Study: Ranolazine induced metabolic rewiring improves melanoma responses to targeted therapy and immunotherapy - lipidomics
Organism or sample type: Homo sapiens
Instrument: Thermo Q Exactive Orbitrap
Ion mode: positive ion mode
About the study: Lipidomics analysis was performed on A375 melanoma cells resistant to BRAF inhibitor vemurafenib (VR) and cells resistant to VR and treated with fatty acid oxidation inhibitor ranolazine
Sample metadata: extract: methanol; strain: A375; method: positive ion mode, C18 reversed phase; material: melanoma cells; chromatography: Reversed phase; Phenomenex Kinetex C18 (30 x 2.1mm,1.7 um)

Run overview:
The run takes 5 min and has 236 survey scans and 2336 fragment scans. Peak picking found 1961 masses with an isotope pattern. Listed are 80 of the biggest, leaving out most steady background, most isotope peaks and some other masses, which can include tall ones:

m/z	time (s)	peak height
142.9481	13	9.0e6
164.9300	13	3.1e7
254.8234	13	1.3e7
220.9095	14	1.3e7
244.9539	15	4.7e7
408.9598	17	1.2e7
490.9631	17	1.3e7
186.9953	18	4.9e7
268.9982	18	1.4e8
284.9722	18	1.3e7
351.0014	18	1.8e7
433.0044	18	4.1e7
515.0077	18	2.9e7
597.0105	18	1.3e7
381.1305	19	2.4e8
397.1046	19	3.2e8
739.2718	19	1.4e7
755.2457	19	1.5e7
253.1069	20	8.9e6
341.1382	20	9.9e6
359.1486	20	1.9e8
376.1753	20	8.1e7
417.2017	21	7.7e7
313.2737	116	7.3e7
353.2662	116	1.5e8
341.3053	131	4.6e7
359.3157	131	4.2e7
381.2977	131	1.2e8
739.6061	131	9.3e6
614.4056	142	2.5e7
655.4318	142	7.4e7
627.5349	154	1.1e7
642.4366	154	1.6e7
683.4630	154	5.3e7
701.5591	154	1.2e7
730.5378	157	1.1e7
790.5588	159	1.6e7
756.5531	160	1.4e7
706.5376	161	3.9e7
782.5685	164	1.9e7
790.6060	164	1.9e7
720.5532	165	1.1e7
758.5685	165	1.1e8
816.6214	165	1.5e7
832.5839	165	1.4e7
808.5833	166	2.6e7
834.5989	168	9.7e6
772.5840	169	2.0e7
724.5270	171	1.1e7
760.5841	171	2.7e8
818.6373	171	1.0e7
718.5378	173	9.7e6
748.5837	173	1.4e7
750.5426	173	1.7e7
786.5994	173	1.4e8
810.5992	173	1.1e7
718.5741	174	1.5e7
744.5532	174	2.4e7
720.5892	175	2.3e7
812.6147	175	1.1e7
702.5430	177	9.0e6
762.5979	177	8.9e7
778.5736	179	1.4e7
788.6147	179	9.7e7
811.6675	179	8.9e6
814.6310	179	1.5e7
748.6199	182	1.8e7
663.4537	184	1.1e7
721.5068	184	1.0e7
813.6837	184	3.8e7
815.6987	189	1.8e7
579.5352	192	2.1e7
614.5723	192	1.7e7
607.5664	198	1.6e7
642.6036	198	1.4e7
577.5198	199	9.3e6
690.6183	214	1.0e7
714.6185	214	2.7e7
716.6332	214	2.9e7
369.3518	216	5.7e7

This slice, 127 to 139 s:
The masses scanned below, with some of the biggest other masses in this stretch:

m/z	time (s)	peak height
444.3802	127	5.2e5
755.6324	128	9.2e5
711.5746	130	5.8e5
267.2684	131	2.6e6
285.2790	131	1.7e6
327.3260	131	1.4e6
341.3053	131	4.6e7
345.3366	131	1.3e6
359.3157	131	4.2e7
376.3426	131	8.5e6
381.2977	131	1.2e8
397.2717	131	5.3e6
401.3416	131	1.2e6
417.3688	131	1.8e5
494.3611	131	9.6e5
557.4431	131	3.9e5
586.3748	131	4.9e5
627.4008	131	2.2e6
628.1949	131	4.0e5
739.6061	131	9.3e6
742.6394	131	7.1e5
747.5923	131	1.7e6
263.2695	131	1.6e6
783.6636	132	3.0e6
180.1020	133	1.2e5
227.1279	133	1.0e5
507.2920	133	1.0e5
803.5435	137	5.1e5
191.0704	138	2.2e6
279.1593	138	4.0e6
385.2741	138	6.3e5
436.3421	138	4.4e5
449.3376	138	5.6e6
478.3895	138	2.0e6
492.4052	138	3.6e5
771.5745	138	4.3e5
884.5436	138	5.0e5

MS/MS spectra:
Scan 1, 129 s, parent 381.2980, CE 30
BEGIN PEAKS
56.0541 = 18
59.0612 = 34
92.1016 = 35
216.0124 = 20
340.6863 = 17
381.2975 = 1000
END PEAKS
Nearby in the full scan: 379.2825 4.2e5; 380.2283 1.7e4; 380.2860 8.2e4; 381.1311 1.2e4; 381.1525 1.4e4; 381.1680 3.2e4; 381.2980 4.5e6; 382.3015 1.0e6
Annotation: Ion formula C21H42NaO4+; adduct and structure open. This ion alone may not settle the call.

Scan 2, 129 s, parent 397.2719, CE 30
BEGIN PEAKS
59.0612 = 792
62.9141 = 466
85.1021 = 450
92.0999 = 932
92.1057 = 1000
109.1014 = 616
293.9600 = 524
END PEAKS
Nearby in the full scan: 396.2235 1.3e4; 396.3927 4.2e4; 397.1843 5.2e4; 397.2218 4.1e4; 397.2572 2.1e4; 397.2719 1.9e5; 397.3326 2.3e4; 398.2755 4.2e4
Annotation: Appears at about the same time as scan 1, and the two masses fit one molecule, C21H42O4, as [M+Na]+ there and [M+K]+ here. That would make the ion C21H42KO4+.

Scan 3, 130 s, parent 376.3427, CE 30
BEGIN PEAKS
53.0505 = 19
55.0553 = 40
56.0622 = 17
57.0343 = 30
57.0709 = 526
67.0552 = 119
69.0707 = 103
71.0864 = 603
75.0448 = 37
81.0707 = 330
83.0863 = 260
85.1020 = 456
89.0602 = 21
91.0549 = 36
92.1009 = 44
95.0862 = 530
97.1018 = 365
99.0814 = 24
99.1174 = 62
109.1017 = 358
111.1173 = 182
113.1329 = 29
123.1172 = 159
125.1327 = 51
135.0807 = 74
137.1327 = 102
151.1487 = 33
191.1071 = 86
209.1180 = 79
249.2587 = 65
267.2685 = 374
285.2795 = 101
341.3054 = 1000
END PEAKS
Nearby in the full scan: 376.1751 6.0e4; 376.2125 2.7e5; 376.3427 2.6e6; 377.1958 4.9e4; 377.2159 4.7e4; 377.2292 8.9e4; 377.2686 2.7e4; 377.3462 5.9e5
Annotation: Elutes with scan 1, and the two masses fit one molecule, C21H42O4, as [M+Na]+ there and [M+NH4]+ here. MG 18:0, C21H42O4, [M+NH4]+ (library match).
Assigned peaks:
- 285.2795 C18H37O2+ (loss of C3H9NO2)
- 249.2587 C18H33+
- 151.1487 C11H19+
- 137.1327 C10H17+
- 125.1327 C9H17+
- 123.1172 C9H15+
- 113.1329 C8H17+
- 111.1173 C8H15+
- 109.1017 C8H13+
- 99.1174 C7H15+
- 97.1018 C7H13+
- 95.0862 C7H11+
- 85.1020 C6H13+
- 83.0863 C6H11+
- 81.0707 C6H9+
- 75.0448 C3H7O2+
- 71.0864 C5H11+

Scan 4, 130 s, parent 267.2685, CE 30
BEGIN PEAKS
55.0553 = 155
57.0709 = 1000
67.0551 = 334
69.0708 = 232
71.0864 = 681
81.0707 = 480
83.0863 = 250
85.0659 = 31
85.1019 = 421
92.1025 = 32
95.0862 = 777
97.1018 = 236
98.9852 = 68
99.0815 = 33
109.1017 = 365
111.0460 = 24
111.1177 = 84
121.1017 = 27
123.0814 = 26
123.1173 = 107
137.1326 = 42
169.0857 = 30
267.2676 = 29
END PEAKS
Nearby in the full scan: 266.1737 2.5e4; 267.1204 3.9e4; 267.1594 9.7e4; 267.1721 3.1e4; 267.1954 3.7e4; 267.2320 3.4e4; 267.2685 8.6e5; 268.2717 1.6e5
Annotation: Ion formula C18H35O+; adduct and structure open.
Assigned peaks:
- 267.2676 C18H35O+ (precursor)
- 137.1326 C10H17+
- 123.1173 C9H15+
- 111.1177 C8H15+
- 109.1017 C8H13+
- 97.1018 C7H13+
- 95.0862 C7H11+
- 85.1019 C6H13+
- 83.0863 C6H11+
- 81.0707 C6H9+
- 71.0864 C5H11+
- 69.0708 C5H9+
- 67.0551 C5H7+
- 57.0709 C4H9+
- 55.0553 C4H7+

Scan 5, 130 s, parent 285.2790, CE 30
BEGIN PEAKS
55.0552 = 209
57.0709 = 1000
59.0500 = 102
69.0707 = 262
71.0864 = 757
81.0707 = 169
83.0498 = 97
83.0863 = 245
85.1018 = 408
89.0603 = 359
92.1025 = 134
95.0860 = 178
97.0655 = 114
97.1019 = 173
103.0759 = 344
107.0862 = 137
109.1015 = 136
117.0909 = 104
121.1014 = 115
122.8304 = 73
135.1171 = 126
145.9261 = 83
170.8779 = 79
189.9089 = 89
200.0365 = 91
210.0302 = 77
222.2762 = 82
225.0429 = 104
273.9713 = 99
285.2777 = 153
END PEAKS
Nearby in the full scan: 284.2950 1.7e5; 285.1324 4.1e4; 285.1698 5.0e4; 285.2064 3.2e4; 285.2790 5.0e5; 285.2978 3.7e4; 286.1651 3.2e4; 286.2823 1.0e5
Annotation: Appears at about the same time as scan 3, which has this ion among its fragments, so it may be a piece formed before the scan. Without that clue: Ion formula C18H37O2+; adduct and structure open. Class: Fatty Acyls.
Assigned peaks:
- 285.2777 C18H37O2+ (precursor)
- 135.1171 C10H15+
- 121.1014 C9H13+
- 117.0909 C6H13O2+
- 109.1015 C8H13+
- 107.0862 C8H11+
- 103.0759 C5H11O2+
- 97.1019 C7H13+
- 97.0655 C6H9O+
- 95.0860 C7H11+
- 85.1018 C6H13+
- 83.0863 C6H11+
- 83.0498 C5H7O+
- 81.0707 C6H9+
- 71.0864 C5H11+
- 69.0707 C5H9+
- 59.0500 C3H7O+
- 57.0709 C4H9+
- 55.0552 C4H7+

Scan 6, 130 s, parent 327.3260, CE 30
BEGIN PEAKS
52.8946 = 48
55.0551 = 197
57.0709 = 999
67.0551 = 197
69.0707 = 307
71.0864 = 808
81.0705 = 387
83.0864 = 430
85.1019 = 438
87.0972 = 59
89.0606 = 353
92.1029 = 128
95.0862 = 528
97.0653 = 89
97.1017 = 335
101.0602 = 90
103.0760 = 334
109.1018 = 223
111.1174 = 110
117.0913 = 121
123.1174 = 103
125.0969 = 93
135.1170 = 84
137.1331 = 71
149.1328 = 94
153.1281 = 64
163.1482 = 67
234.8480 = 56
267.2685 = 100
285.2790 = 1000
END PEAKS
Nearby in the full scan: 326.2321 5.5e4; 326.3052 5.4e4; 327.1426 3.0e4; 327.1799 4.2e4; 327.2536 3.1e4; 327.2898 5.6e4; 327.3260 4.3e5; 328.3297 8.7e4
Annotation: Likely formula C21H42O2 ([M+H]+, ion C21H43O2+).
Assigned peaks:
- 163.1482 C12H19+
- 153.1281 C10H17O+
- 149.1328 C11H17+
- 137.1331 C10H17+
- 135.1170 C10H15+
- 125.0969 C8H13O+
- 123.1174 C9H15+
- 117.0913 C6H13O2+
- 111.1174 C8H15+
- 109.1018 C8H13+
- 103.0760 C5H11O2+
- 101.0602 C5H9O2+
- 97.1017 C7H13+
- 97.0653 C6H9O+
- 95.0862 C7H11+
- 85.1019 C6H13+
- 83.0864 C6H11+
- 81.0705 C6H9+
- 71.0864 C5H11+
- 69.0707 C5H9+
- 67.0551 C5H7+
- 57.0709 C4H9+
- 55.0551 C4H7+

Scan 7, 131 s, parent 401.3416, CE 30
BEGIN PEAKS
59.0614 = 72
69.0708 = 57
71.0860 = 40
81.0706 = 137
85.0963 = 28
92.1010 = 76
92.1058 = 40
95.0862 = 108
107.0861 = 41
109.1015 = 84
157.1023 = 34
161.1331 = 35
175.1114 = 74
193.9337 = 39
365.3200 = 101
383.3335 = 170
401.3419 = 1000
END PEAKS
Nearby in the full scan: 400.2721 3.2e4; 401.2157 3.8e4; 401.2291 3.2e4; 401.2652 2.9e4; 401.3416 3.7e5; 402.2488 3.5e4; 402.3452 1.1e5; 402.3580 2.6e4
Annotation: [M+H]+ of C27H44O2; probably 7-Oxocholesterol, CC(C)CCCC(C)C1CCC2C3C(=O)C=C4CC(O)CCC4(C)C3CCC12C or a near isomer. Class: Steroids and steroid derivatives.
Assigned peaks:
- 401.3419 C27H45O2+ (precursor)
- 383.3335 C27H43O+ (loss of H2O)
- 161.1331 C12H17+
- 157.1023 C12H13+
- 109.1015 C8H13+
- 107.0861 C8H11+
- 95.0862 C7H11+
- 81.0706 C6H9+
- 71.0860 C5H11+
- 69.0708 C5H9+
Candidates for C27H44O2 [M+H]+, with the chance of each:
- 42% 7-Oxocholesterol, CC(C)CCCC(C)C1CCC2C3C(=O)C=C4CC(O)CCC4(C)C3CCC12C
- 6% CC(C)CCCC(C)C1CCC2C3C(=O)C4OC45CCCCC5(C)C3CCC12C
- 4% 7-Dehydrocholesterol 5,6-oxide, CC(C)CCCC(C)C1CCC2C3=CC4OC45CC(O)CCC5(C)C3CCC21C
- 48% something else

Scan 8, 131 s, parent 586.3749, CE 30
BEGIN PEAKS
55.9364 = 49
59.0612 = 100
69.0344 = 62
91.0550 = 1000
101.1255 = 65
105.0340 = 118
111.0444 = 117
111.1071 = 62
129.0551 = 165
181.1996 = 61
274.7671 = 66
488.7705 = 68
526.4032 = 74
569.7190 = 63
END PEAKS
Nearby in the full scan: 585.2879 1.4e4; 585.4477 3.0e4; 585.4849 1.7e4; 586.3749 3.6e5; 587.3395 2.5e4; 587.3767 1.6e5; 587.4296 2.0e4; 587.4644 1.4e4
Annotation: Low-mass fragments fit 129.0551 C6H9O3+, 111.0444 C6H7O2+, 91.0550 C7H7+, 69.0344 C4H5O+, 59.0612 C2H7N2+.

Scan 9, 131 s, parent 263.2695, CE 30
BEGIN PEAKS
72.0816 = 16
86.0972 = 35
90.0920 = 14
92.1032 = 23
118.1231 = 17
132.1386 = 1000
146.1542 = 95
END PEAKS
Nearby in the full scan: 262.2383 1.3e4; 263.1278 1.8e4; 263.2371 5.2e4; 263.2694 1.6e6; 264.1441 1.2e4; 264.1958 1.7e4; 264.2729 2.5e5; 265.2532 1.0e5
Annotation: The ion at 132.1386 would be the monomer if this is a proton-bound dimer. Low-mass fragments fit 146.1542 C8H20NO+, 132.1386 C7H18NO+.

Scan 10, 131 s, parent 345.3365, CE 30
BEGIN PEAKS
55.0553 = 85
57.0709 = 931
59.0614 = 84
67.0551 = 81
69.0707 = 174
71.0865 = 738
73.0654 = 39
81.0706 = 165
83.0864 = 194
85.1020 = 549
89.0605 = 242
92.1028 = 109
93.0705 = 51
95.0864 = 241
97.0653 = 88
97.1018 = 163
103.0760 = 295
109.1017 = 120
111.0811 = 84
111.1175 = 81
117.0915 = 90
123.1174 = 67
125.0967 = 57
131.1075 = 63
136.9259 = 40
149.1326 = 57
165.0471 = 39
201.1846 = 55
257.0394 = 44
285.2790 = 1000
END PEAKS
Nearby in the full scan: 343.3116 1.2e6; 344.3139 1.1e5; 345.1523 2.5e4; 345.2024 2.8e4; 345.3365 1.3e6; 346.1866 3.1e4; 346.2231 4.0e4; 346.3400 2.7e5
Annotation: Ion formula probably C21H45O3+. This ion alone may not settle the call.
Assigned peaks:
- 149.1326 C11H17+
- 131.1075 C7H15O2+
- 125.0967 C8H13O+
- 123.1174 C9H15+
- 117.0915 C6H13O2+
- 111.1175 C8H15+
- 111.0811 C7H11O+
- 109.1017 C8H13+
- 103.0760 C5H11O2+
- 97.1018 C7H13+
- 97.0653 C6H9O+
- 95.0864 C7H11+
- 93.0705 C7H9+
- 85.1020 C6H13+
- 83.0864 C6H11+
- 81.0706 C6H9+
- 71.0865 C5H11+
- 69.0707 C5H9+
- 67.0551 C5H7+
- 57.0709 C4H9+
- 55.0553 C4H7+

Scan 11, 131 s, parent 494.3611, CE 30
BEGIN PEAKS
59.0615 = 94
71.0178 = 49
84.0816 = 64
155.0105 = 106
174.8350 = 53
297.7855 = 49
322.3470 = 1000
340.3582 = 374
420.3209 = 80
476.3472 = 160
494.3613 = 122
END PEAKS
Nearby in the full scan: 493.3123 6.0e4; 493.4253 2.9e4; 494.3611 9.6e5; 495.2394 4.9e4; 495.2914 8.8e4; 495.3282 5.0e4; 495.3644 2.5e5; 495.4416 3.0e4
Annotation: [M+H]+ of LPE O-20:1, C25H52NO6P; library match, given at the level the spectrum supports. Double-bond position and branching are not determined.
Assigned peaks:
- 494.3613 C25H53NO6P+ (precursor)
- 340.3582 C22H46NO+
- 155.0105 C3H8O5P+
- 84.0816 C5H10N+

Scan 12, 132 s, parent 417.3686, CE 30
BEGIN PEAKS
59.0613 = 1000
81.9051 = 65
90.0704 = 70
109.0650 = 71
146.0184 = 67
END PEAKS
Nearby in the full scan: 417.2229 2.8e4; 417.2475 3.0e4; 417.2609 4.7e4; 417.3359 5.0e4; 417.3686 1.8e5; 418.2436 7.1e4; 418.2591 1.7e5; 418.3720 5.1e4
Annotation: Ion formula C23H49N2O4+; adduct and structure open. This ion alone may not settle the call.
Assigned peaks:
- 109.0650 C7H9O+
- 59.0613 C2H7N2+

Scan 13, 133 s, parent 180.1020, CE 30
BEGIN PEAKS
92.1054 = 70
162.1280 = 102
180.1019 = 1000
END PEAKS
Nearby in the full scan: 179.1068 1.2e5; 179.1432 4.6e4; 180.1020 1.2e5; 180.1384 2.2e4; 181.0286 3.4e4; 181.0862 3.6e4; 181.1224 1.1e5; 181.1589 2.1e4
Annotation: Ion formula probably C10H14NO2+.

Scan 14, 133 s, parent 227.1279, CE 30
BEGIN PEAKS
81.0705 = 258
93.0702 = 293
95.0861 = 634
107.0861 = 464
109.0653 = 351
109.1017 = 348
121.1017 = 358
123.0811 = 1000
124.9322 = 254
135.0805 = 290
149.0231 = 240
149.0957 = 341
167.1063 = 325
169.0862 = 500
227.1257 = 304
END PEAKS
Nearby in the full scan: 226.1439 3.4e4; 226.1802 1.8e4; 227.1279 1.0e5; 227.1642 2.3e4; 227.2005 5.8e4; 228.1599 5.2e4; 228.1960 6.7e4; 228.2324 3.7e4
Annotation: Likely formula C12H18O4 ([M+H]+, ion C12H19O4+).
Assigned peaks:
- 169.0862 C9H13O3+ (loss of C3H6O)
- 135.0805 C9H11O+ (loss of C3H8O3)
- 123.0811 C8H11O+
- 121.1017 C9H13+
- 109.1017 C8H13+
- 109.0653 C7H9O+
- 107.0861 C8H11+
- 95.0861 C7H11+
- 93.0702 C7H9+
- 81.0705 C6H9+

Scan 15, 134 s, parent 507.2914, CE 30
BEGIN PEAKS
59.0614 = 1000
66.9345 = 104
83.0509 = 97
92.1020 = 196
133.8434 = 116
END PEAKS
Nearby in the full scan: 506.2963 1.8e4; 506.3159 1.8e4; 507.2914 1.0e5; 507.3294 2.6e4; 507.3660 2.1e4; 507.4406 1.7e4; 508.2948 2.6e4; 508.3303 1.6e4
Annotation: Low-mass fragments fit 59.0614 C2H7N2+. Candidate ion formulas, none certain: C23H43N2O10+ 0.15.

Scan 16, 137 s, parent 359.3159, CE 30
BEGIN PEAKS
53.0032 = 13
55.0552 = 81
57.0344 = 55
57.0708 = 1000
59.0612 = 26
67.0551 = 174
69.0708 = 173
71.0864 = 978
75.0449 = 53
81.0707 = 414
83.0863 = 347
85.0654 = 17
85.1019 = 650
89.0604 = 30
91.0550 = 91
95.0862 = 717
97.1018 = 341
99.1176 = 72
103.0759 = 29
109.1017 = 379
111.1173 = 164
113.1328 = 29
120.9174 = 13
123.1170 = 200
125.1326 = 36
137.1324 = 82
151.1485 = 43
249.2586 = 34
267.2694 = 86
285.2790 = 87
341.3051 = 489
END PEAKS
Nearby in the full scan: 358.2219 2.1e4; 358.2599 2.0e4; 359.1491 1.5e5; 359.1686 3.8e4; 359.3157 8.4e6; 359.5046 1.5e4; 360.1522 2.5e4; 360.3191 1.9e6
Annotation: Appears at about the same time as scan 3, and together they fit one molecule, C21H42O4, as [M+NH4]+ there and [M+H]+ here. C21H42O4, seen as [M+H]+: MG 18:0. The spectrum gives chain length, not branching or attachment site.
Assigned peaks:
- 151.1485 C11H19+
- 137.1324 C10H17+
- 123.1170 C9H15+
- 113.1328 C8H17+
- 111.1173 C8H15+
- 109.1017 C8H13+
- 103.0759 C5H11O2+
- 99.1176 C7H15+
- 97.1018 C7H13+
- 95.0862 C7H11+
- 85.1019 C6H13+
- 85.0654 C5H9O+
- 83.0863 C6H11+
- 81.0707 C6H9+
- 75.0449 C3H7O2+
- 71.0864 C5H11+
- 69.0708 C5H9+
- 67.0551 C5H7+
- 57.0708 C4H9+
- 57.0344 C3H5O+
- 55.0552 C4H7+

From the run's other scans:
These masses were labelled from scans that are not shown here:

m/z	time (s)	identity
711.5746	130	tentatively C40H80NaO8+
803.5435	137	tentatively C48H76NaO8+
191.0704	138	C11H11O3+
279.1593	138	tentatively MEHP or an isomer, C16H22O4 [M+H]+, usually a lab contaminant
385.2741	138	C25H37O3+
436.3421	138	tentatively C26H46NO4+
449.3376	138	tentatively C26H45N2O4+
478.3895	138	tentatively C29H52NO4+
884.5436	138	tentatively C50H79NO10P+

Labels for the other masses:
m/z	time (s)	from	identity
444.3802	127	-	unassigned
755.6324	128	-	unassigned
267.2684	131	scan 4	C18H35O+
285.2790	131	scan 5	C18H37O2+
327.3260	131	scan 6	probably C21H42O2 [M+H]+
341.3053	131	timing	probably [M+H-H2O]+ of the molecule that gives 359.3157 (putatively MG 18:0)
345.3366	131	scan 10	tentatively C21H45O3+
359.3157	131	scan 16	putatively MG 18:0, C21H42O4 [M+H]+
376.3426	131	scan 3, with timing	probably [M+NH4]+ of the molecule that gives 359.3157 (putatively MG 18:0)
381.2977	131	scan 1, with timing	probably [M+Na]+ of the molecule that gives 359.3157 (putatively MG 18:0)
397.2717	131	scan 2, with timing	probably [M+K]+ of the molecule that gives 359.3157 (putatively MG 18:0)
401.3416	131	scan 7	likely 7-Oxocholesterol or an isomer, C27H44O2 [M+H]+
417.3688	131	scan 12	probably C23H49N2O4+
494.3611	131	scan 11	putatively LPE O-20:1, C25H52NO6P [M+H]+
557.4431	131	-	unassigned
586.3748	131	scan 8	unassigned
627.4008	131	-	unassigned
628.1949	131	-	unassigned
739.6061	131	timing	probably [2M+Na]+ of the molecule that gives 359.3157 (putatively MG 18:0)
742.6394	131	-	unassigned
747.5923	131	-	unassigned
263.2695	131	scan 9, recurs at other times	unassigned (perhaps background, or a peak's tail)
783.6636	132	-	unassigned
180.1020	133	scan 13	tentatively C10H14NO2+
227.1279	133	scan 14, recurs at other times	probably C12H18O4 [M+H]+ (perhaps background, or a peak's tail)
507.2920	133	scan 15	unassigned
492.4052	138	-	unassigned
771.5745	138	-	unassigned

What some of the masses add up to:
- At 131 s, 6 masses probably come from one molecule, putatively MG 18:0 (C21H42O4): 359.3157 [M+H]+, 381.2977 [M+Na]+, 376.3426 [M+NH4]+, 397.2717 [M+K]+, 341.3053 [M+H-H2O]+ and 739.6061 [2M+Na]+.